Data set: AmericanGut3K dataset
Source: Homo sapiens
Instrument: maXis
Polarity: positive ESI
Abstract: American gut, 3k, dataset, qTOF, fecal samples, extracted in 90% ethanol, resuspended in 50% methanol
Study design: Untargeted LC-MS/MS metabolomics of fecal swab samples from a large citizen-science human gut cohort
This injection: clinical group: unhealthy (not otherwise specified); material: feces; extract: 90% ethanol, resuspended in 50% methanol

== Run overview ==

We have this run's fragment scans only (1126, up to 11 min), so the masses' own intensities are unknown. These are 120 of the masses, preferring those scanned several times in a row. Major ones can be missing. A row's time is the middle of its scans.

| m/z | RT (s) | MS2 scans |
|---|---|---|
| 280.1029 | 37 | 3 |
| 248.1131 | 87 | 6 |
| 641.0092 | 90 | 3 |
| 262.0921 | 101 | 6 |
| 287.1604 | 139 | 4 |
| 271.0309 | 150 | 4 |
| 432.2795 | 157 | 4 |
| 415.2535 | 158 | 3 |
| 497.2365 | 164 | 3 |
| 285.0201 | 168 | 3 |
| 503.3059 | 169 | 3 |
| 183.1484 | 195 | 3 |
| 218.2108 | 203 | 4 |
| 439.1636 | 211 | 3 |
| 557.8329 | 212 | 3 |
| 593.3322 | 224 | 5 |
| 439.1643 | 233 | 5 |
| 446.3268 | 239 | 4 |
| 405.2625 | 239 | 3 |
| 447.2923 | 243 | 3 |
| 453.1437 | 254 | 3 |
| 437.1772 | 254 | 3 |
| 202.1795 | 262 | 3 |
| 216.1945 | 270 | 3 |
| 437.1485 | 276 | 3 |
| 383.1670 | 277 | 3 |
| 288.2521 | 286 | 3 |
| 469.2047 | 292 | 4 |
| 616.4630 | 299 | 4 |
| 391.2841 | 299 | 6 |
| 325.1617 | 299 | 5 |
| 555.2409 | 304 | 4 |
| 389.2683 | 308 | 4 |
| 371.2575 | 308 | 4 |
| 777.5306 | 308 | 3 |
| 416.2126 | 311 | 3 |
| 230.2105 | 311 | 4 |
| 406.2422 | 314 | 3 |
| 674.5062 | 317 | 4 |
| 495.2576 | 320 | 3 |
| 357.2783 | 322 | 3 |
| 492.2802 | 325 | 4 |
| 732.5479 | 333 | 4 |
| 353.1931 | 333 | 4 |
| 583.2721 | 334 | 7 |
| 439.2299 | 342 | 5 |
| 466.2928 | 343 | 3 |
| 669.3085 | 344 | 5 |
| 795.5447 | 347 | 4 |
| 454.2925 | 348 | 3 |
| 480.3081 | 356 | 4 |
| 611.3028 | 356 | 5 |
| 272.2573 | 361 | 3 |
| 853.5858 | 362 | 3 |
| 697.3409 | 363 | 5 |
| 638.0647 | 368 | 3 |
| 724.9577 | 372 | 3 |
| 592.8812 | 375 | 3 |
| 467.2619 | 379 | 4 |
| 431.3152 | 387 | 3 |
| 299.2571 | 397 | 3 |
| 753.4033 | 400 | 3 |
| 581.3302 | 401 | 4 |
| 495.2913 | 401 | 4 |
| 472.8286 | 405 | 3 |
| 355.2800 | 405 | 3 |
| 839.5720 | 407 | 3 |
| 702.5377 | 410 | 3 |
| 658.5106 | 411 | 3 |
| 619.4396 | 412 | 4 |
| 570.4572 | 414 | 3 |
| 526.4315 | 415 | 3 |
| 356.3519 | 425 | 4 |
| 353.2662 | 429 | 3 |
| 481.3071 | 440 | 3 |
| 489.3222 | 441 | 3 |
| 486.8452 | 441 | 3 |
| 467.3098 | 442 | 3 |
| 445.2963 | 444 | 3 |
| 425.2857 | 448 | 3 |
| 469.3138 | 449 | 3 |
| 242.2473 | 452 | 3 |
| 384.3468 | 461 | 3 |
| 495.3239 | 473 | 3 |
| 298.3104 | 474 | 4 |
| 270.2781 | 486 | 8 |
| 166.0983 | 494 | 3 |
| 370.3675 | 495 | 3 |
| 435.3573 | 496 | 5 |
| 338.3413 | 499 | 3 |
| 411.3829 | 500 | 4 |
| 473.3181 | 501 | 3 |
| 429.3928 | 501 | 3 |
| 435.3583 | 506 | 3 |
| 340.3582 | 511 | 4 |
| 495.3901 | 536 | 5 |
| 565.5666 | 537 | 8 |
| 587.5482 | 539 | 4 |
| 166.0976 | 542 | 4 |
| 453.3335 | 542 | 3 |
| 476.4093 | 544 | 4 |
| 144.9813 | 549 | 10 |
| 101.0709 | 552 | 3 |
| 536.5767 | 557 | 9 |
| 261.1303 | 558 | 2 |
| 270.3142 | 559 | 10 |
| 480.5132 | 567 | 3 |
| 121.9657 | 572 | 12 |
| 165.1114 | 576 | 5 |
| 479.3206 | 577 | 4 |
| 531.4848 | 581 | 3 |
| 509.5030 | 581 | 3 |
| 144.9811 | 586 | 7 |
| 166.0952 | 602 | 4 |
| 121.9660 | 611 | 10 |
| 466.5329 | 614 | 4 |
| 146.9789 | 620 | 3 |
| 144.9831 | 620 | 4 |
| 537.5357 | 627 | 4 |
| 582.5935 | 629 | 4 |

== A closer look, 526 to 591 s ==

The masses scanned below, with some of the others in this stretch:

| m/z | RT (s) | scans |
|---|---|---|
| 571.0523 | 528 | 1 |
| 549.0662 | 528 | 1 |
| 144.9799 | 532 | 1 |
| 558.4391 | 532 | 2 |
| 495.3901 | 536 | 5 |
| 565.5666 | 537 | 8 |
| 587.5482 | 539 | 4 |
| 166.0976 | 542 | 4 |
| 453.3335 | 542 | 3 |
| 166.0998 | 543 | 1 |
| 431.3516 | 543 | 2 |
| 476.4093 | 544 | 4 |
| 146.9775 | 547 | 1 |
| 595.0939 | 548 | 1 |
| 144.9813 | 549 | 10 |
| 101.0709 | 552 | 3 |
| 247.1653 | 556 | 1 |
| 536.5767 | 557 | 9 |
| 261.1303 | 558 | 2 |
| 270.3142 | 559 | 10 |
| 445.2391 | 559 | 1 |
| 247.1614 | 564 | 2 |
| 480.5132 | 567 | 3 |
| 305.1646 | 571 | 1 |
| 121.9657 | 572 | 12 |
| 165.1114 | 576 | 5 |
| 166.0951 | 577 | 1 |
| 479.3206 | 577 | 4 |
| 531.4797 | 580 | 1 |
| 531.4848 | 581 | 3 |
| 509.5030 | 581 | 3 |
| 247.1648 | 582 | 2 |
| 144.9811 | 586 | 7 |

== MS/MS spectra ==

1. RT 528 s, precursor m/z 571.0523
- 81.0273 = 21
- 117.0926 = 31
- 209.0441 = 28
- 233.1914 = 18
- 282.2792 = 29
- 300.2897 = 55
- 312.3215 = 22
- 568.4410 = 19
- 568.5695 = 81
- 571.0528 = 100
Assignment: Formula: undetermined. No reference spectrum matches.

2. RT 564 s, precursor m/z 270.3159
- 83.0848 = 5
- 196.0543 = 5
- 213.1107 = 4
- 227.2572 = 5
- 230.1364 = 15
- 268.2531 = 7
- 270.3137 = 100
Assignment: Ion formula probably C18H40N+.

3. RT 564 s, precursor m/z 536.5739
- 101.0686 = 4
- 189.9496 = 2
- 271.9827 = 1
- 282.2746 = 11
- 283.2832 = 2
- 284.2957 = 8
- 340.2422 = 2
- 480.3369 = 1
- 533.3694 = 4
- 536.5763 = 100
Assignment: Ion formula C36H74NO+; adduct and structure open. A better scan would help confirm this.

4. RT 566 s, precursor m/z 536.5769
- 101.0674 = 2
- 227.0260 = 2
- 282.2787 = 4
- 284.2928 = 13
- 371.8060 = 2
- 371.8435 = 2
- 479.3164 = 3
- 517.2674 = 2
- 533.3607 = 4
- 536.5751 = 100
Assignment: Ion formula probably C36H74NO+.

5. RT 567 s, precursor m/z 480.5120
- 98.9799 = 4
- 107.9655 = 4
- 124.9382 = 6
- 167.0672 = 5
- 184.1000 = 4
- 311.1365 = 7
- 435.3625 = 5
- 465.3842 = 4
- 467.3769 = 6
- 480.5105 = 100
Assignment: Ion formula probably C32H66NO+. A better scan would help confirm this.

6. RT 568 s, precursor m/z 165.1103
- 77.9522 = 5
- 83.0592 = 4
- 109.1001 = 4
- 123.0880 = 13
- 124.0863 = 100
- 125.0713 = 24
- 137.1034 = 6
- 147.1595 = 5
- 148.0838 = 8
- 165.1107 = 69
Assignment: Formula: undetermined. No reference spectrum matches.

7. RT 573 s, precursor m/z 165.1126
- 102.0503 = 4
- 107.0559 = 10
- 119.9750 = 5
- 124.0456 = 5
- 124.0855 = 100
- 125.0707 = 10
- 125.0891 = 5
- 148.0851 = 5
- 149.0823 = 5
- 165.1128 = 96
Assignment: Ion formula probably C8H13N4+. A better scan would help confirm this.

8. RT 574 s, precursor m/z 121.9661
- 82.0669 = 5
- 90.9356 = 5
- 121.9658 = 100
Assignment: Reads as inorganic or metal-containing ion. A better scan would help confirm this.

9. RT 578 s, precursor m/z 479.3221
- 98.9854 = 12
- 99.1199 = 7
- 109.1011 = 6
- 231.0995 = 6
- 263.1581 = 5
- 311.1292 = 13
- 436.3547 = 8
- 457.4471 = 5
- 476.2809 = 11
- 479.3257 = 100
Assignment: Ion formula probably C28H44N2NaO3+. Another ion of the same compound would help confirm this.

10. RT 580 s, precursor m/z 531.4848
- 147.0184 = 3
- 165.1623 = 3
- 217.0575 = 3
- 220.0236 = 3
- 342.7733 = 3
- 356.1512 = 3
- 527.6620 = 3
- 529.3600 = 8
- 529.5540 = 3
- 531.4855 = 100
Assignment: Ion formula C32H64N2NaO2+; adduct and structure open. Another ion of the same compound would help confirm this.

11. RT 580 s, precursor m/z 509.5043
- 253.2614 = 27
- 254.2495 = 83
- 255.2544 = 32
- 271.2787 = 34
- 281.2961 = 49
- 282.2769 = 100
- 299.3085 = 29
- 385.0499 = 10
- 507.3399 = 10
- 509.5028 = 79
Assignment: Ion formula probably C32H65N2O2+. A better scan would help confirm this.
Fragment ions: 281.2961 C18H37N2+; 282.2769 C18H36NO+; 509.5028 C32H65N2O2+ precursor

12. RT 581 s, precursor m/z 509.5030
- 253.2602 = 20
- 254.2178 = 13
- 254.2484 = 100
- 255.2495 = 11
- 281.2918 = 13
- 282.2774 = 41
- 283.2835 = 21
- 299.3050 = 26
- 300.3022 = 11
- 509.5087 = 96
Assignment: Candidate ion formulas, none certain: C32H65N2O2+, score 0.18. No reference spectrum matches.

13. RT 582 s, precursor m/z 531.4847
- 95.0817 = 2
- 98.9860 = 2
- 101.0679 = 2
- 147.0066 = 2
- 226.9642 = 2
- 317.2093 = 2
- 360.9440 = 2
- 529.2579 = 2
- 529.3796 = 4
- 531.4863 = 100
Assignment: Ion formula probably C32H64N2NaO2+. Another ion of the same compound would help confirm this.

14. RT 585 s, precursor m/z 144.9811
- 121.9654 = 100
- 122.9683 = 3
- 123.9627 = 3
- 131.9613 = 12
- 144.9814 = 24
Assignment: Reads as inorganic or metal-containing ion.

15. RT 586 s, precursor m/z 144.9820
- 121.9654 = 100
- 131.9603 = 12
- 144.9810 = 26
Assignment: Reads as inorganic or metal-containing ion.

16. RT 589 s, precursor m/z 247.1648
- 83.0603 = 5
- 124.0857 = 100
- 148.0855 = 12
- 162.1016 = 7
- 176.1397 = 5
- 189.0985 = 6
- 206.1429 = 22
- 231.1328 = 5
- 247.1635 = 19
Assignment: Ion formula probably C12H19N6+. A better scan would help confirm this.
Fragment ions: 83.0603 C4H7N2+; 124.0857 C6H10N3+; 162.1016 C9H12N3+ loss of C3H7N3; 247.1635 C12H19N6+ precursor

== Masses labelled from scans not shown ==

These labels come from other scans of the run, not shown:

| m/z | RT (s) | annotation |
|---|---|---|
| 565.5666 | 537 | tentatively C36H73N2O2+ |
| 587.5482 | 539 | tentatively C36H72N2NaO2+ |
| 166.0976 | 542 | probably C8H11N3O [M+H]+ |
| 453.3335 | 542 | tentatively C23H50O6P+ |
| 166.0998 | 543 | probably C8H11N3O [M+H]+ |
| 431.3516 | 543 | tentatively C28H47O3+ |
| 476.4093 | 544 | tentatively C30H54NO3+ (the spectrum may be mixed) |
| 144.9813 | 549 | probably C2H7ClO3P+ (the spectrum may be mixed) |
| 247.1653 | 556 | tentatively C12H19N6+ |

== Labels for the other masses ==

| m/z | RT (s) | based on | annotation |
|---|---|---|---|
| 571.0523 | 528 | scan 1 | unknown |
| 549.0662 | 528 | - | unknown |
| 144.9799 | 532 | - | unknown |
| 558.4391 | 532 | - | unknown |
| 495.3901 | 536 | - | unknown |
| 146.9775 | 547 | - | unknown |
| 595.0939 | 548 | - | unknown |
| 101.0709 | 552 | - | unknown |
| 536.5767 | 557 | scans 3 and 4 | probably C36H74NO+ |
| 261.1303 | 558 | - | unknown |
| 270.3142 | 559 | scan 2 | tentatively C18H40N+ |
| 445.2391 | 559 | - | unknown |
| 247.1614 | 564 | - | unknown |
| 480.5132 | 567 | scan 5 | tentatively C32H66NO+ |
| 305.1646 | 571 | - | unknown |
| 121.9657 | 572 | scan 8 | probably an inorganic or metal-containing ion |
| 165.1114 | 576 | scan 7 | tentatively C8H13N4+ |
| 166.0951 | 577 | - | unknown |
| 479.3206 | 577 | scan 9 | tentatively C28H44N2NaO3+ |
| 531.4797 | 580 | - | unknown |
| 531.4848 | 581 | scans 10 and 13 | probably C32H64N2NaO2+ |
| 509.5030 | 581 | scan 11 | tentatively C32H65N2O2+ |
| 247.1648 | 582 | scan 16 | tentatively C12H19N6+ |
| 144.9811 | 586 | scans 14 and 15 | probably an inorganic or metal-containing ion |